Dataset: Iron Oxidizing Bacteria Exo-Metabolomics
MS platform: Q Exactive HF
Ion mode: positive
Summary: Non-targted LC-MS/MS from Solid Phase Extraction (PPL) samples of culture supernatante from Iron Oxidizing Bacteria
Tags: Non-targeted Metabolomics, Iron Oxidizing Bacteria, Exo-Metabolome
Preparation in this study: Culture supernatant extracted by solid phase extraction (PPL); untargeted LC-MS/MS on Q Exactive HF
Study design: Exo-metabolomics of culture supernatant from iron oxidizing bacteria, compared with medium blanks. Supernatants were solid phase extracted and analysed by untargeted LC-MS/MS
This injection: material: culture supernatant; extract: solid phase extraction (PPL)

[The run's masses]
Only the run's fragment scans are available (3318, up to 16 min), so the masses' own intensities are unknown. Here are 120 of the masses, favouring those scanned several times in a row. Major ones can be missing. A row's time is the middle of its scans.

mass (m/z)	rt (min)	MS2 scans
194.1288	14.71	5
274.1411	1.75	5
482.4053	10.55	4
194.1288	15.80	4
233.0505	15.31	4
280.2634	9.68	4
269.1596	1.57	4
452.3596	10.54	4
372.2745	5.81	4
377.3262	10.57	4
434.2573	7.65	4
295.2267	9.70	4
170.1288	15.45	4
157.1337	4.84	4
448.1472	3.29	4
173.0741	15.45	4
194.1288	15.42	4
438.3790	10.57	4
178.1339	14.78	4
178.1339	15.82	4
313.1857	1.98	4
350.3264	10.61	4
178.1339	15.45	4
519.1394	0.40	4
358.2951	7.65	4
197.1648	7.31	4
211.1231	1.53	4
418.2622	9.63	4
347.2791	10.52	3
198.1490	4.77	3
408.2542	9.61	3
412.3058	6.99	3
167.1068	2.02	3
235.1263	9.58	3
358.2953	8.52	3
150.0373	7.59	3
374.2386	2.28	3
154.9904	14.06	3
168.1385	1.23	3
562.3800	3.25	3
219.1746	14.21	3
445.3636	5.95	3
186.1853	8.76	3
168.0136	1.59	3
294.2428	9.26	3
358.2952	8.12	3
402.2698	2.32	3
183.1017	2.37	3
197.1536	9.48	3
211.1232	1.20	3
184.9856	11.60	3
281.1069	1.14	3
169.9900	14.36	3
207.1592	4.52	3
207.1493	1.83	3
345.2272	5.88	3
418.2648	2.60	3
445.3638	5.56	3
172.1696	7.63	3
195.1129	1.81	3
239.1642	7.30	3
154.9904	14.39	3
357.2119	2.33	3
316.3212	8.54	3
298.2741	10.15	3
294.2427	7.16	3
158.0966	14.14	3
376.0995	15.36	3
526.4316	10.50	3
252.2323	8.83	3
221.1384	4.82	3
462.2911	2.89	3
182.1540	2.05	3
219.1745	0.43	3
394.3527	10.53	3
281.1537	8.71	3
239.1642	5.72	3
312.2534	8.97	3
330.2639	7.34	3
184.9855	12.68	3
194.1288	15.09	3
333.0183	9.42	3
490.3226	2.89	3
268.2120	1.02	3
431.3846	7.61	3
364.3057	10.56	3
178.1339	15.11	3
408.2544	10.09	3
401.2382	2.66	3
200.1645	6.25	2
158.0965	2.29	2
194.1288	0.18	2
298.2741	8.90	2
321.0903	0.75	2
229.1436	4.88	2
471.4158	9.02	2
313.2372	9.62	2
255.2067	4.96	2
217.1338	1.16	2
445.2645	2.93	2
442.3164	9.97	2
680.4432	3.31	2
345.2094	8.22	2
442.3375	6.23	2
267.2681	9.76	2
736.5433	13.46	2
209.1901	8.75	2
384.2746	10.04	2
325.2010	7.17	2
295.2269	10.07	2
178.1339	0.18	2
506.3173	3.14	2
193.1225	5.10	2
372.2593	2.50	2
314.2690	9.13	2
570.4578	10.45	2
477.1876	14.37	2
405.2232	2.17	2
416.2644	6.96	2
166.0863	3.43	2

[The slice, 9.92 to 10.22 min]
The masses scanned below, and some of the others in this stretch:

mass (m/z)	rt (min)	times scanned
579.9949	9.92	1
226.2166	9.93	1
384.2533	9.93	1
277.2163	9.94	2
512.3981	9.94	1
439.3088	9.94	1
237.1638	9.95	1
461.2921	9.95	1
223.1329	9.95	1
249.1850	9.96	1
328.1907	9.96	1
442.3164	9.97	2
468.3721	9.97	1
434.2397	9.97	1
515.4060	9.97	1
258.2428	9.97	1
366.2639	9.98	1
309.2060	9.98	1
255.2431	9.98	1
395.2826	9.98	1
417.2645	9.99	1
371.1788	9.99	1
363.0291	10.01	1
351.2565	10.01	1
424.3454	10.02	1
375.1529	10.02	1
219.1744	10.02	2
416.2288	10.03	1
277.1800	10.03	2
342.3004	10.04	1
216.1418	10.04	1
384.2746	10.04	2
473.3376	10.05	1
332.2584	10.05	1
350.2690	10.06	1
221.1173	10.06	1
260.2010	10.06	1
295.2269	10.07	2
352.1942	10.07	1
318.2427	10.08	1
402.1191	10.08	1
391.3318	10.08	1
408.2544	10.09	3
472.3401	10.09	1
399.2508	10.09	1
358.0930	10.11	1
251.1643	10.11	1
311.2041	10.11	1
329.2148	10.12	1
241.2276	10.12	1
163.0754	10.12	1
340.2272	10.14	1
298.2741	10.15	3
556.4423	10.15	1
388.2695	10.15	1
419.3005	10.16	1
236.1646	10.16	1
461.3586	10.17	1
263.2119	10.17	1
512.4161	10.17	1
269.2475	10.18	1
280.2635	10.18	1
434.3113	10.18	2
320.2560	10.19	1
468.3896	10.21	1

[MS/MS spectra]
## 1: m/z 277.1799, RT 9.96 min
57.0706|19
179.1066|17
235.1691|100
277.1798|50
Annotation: Losses from the precursor: C2H2O to 235.1691. [M+H]+ of C17H24O3; a weak lead is (2,6-ditert-butyl-4-formylphenyl) acetate, CC(=O)Oc1c(C(C)(C)C)cc(C=O)cc1C(C)(C)C or something close to it. Confidence 0.51.
Chance of each structure for C17H24O3 [M+H]+: (2,6-ditert-butyl-4-formylphenyl) acetate, CC(=O)Oc1c(C(C)(C)C)cc(C=O)cc1C(C)(C)C: 0.11 | (2,4-ditert-butyl-6-formylphenyl) acetate, CC(=O)Oc1c(C=O)cc(C(C)(C)C)cc1C(C)(C)C: 0.05 | (3,6-ditert-butyl-2-formylphenyl) acetate, CC(=O)Oc1c(C(C)(C)C)ccc(C(C)(C)C)c1C=O: 0.03 | CC(=O)OC=C1C=C(C(C)(C)C)C(=O)C(C(C)(C)C)=C1: 0.03 | other: 0.78

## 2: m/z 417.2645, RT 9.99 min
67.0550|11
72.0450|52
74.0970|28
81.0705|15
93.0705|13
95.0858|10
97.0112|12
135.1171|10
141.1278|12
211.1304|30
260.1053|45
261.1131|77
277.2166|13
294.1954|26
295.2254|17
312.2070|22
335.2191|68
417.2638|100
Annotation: Fragments with one fitting formula: 141.1278 C9H17O+, 93.0705 C7H9+, 81.0705 C6H9+, 74.0970 C4H12N+, 72.0450 C3H6NO+. Formula: undetermined. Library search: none.

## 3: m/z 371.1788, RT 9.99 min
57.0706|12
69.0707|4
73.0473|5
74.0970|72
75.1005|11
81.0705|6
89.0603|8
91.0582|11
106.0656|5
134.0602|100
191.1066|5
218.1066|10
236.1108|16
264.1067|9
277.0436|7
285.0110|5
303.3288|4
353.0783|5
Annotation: Best ion formula, uncertain: C21H27N2O2S+. Confidence 0.53.

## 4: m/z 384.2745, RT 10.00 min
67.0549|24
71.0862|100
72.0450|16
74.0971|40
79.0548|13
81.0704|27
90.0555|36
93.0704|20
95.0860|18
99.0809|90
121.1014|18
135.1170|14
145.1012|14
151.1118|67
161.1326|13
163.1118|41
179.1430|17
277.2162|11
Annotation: Composition C21H38NO5+; not identified further. Confidence 0.99.

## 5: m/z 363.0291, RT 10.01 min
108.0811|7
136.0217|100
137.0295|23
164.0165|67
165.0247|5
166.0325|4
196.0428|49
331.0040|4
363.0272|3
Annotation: Fragments with one fitting formula: 108.0811 C7H10N+. Ranked ion formulas (unconfirmed): C15H11N2O7S+, score 0.13. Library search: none.

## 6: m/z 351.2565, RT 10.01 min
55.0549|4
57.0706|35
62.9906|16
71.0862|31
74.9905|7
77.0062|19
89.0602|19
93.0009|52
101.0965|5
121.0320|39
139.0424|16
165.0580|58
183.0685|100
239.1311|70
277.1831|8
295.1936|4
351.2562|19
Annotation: Fragments with one fitting formula: 89.0602 C4H9O2+, 71.0862 C5H11+. Commonly read as 89.0602 (polyethylene glycol unit), though other structures fit. Formula: undetermined. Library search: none.

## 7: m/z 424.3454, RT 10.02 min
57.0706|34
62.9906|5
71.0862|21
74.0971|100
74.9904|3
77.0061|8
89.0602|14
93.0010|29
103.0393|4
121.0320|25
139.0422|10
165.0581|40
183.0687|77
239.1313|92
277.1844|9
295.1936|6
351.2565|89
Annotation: Fragments with one fitting formula: 89.0602 C4H9O2+, 74.0971 C4H12N+, 71.0862 C5H11+. Formula: undetermined. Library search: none.

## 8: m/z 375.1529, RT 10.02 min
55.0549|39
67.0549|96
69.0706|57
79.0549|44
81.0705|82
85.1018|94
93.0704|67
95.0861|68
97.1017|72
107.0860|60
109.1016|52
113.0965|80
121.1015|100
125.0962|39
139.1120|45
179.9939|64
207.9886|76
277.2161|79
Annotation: Fragments with one fitting formula: 121.1015 C9H13+, 113.0965 C7H13O+, 85.1018 C6H13+, 81.0705 C6H9+, 67.0549 C5H7+. Ranked ion formulas (unconfirmed): C23H23N2OS+, score 0.33; C17H24N2NaO6+, score 0.14. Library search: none.

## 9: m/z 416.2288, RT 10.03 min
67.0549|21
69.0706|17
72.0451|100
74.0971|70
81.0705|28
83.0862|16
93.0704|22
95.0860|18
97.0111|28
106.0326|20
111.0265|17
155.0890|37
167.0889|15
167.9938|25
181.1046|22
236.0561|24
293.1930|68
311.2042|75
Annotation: Best ion formula, uncertain: C21H38NO3S2+. This ion alone may not settle the call. Confidence 0.86.

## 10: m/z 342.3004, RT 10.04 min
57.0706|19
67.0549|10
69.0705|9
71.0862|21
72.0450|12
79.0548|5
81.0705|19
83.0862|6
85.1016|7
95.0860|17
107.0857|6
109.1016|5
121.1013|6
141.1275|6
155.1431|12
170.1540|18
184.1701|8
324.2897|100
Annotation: Losses from the precursor: H2O to 324.2897. Composition C20H40NO3+; not identified further. Confidence 1.00.

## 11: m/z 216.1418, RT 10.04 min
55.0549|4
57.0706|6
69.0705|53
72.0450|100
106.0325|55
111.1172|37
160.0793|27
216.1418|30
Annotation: Likely formula C11H21NOS ([M+H]+, ion C11H22NOS+). Confidence 0.92.

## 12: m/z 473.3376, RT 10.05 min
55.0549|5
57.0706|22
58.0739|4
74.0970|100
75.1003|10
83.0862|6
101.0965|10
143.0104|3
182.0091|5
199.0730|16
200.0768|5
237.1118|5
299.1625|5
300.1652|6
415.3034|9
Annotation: Fragments with one fitting formula: 101.0965 C6H13O+, 83.0862 C6H11+, 74.0970 C4H12N+, 57.0706 C4H9+. Formula: undetermined. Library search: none.

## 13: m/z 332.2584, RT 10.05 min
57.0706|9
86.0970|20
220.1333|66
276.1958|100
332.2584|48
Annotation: Losses from the precursor: C4H8 to 276.1958. Fragments: 276.1958 C17H26NO2+, 220.1333 C13H18NO2+. Likely formula C21H33NO2 ([M+H]+, ion C21H34NO2+). Confidence 0.83.
Chance of each structure for C21H33NO2 [M+H]+: CC(C)(C)c1cc(CC(=O)N2CCCCC2)cc(C(C)(C)C)c1O (in silico): 0.10 | CCC1COC(CCc2cc(C(C)(C)C)c(O)c(C(C)(C)C)c2)=N1: 0.04 | CC(C)(C)c1cc(CC(=O)NC2CCCC2)cc(C(C)(C)C)c1O (in silico): 0.03 | other: 0.83

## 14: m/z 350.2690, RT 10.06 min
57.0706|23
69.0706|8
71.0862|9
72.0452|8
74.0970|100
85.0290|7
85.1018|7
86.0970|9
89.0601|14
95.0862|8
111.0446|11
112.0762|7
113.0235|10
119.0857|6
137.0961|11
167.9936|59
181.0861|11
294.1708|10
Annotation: Composition C21H36NO3+; not identified further. Confidence 0.99.

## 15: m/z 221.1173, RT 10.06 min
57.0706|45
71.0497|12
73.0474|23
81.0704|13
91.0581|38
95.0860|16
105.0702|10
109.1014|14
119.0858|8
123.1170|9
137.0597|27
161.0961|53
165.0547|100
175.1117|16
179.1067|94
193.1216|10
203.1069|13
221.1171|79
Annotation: Assigned product ions: 179.1067 C11H15O2+, 165.0547 C9H9O3+. Composition C13H17O3+; not identified further. Confidence 1.00.

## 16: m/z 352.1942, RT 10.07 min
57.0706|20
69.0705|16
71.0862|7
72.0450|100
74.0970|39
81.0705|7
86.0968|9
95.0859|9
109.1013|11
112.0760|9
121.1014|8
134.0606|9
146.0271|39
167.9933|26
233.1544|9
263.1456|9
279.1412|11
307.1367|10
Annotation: Losses from the precursor: C2H7N to 307.1367. Fragments: 146.0271 C5H8NO2S+, 72.0450 C3H6NO+. Likely formula C19H29NO3S ([M+H]+, ion C19H30NO3S+). Confidence 0.78.

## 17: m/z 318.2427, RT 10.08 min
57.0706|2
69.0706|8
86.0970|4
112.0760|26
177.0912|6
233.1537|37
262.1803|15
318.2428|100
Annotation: Losses from the precursor: C4H8 to 262.1803. [M+H]+ of C20H31NO2; best candidate, uncertain: (3,5-ditert-butyl-4-hydroxyphenyl)-piperidin-1-ylmethanone, CC(C)(C)c1cc(C(=O)N2CCCCC2)cc(C(C)(C)C)c1O. Confidence 0.55. Class: Piperidines.
Chance of each structure for C20H31NO2 [M+H]+: (3,5-ditert-butyl-4-hydroxyphenyl)-piperidin-1-ylmethanone, CC(C)(C)c1cc(C(=O)N2CCCCC2)cc(C(C)(C)C)c1O: 0.55 | other: 0.45

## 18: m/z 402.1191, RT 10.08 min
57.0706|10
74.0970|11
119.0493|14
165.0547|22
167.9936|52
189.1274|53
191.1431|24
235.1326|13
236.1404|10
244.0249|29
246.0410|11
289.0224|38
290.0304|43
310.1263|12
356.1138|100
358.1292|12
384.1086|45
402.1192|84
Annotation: Losses from the precursor: H2O to 384.1086, CO2 to 358.1292, CH2O2 to 356.1138. Fragments with one fitting formula: 74.0970 C4H12N+. Ranked ion formulas (unconfirmed): C20H20NO8+, score 0.89. If right, neutral C20H19NO8, [M+H]+. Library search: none.

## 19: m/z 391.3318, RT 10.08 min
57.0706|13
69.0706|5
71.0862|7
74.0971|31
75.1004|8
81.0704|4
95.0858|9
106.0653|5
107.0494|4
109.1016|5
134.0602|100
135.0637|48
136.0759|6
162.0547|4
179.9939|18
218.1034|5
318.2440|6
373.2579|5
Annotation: Fragments with one fitting formula: 136.0759 C8H10NO+, 134.0602 C8H8NO+, 95.0858 C7H11+, 74.0971 C4H12N+, 71.0862 C5H11+. Formula: undetermined. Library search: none.

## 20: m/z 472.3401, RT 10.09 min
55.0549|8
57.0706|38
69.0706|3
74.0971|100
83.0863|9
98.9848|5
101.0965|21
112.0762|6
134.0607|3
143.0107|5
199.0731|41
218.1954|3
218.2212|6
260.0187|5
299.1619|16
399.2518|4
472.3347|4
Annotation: Fragments with one fitting formula: 112.0762 C6H10NO+, 101.0965 C6H13O+, 83.0863 C6H11+, 74.0971 C4H12N+. Formula: undetermined. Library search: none.

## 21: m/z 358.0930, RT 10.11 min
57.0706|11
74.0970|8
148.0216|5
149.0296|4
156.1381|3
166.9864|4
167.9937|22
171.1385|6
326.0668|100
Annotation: Losses from the precursor: CH4O to 326.0668. Fragments with one fitting formula: 74.0970 C4H12N+. Ranked ion formulas (unconfirmed): C19H20NO2S2+, score 0.85; C18H16NO7+, score 0.13. If right, neutral C19H19NO2S2, [M+H]+. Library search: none.

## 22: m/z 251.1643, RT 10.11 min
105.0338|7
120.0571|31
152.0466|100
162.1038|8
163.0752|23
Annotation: Composition C15H23O3+; not identified further. Confidence 0.96.

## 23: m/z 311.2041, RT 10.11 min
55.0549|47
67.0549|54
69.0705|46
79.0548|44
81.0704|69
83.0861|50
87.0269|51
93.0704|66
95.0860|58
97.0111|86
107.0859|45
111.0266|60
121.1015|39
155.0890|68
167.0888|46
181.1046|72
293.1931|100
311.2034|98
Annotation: Best ion formula, uncertain: C18H31O2S+. Confidence 0.61.

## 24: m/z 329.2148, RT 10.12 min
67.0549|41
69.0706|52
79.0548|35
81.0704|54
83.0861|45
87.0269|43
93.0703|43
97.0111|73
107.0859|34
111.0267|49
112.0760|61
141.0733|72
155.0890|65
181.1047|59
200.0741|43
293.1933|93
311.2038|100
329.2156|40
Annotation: Best ion formula, uncertain: C18H33O3S+. Confidence 0.64.

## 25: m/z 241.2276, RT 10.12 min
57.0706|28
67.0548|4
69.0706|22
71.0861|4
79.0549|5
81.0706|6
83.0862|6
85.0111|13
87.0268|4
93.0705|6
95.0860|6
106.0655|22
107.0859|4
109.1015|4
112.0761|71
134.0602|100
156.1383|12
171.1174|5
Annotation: Best ion formula, uncertain: C14H29N2O+. This spectrum alone may not be enough to confirm it. Confidence 0.79.
Chance of each structure for C14H28N2O [M+H]+: 4-undecylimidazolidin-2-one, CCCCCCCCCCCC1CNC(=O)N1: 0.05 | 5,5-dipentyl-1,3-diazinan-2-one, CCCCCC1(CCCCC)CNC(=O)NC1: 0.05 | 4,5,6-tri(propan-2-yl)-1,3-diazepan-2-one, CC(C)C1CNC(=O)NC(C(C)C)C1C(C)C: 0.03 | other: 0.87

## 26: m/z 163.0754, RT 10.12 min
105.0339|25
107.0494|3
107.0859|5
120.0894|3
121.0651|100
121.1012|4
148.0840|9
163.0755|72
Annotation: Assigned product ions: 121.0651 C8H9O+, 105.0339 C7H5O+. Composition C10H11O2+; not identified further. Confidence 1.00.

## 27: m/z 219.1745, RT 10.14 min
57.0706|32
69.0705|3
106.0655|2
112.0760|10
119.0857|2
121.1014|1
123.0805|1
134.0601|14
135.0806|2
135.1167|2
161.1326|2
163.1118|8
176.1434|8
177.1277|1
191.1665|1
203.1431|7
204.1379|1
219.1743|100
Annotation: Composition C15H23O+; not identified further. Confidence 0.97.

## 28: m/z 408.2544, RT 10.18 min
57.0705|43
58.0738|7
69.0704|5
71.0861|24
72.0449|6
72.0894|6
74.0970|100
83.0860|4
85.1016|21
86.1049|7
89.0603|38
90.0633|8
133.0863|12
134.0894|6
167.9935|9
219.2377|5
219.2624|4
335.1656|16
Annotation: Fragments with one fitting formula: 89.0603 C4H9O2+, 85.1016 C6H13+, 74.0970 C4H12N+, 71.0861 C5H11+, 57.0705 C4H9+. Commonly read as 89.0603 (polyethylene glycol unit), though other structures fit. Formula: undetermined. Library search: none.

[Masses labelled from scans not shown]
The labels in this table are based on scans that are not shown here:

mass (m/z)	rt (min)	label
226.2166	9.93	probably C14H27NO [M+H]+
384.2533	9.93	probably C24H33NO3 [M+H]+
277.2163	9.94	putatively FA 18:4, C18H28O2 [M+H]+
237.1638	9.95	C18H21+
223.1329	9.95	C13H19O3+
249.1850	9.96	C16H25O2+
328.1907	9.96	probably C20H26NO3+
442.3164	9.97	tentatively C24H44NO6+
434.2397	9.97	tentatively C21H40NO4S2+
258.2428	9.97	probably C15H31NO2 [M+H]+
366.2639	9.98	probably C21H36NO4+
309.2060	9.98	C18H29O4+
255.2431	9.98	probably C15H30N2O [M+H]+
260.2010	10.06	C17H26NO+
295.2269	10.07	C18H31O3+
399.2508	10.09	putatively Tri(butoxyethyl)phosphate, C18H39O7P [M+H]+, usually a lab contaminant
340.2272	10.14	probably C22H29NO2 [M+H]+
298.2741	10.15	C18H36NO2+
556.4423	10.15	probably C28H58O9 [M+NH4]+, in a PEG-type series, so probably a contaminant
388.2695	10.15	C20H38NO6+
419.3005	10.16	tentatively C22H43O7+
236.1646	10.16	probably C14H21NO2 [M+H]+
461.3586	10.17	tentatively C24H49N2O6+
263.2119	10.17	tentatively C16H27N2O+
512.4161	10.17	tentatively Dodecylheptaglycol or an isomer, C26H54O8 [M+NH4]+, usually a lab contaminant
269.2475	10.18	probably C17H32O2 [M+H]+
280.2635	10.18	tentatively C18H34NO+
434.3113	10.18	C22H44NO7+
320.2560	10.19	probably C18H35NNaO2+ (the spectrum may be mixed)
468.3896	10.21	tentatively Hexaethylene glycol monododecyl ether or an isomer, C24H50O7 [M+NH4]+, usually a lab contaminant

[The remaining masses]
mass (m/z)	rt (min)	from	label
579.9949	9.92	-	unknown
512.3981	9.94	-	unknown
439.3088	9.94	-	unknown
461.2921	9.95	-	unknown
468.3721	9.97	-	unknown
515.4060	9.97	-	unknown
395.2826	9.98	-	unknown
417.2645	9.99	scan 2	unknown
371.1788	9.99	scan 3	tentatively C21H27N2O2S+
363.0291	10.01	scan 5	unknown
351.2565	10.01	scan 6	unknown
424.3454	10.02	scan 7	unknown
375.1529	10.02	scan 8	unknown
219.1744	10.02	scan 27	C15H23O+
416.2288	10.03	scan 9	tentatively C21H38NO3S2+
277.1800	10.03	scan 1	tentatively (2,6-ditert-butyl-4-formylphenyl) acetate or an isomer, C17H24O3 [M+H]+, usually a lab contaminant
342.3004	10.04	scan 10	C20H40NO3+
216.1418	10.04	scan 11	probably C11H21NOS [M+H]+
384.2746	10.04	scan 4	C21H38NO5+
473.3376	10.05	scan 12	unknown
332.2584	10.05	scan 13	probably C21H33NO2 [M+H]+
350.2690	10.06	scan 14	C21H36NO3+
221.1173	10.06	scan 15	C13H17O3+
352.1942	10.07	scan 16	probably C19H29NO3S [M+H]+
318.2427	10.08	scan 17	tentatively (3,5-ditert-butyl-4-hydroxyphenyl)-piperidin-1-ylmethanone, C20H31NO2 [M+H]+
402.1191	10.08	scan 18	unknown
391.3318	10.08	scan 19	unknown
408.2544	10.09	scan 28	unknown
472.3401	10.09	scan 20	unknown
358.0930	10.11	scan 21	unknown
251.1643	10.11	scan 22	C15H23O3+
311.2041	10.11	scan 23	tentatively C18H31O2S+
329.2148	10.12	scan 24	tentatively C18H33O3S+
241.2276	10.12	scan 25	tentatively C14H29N2O+
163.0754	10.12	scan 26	C10H11O2+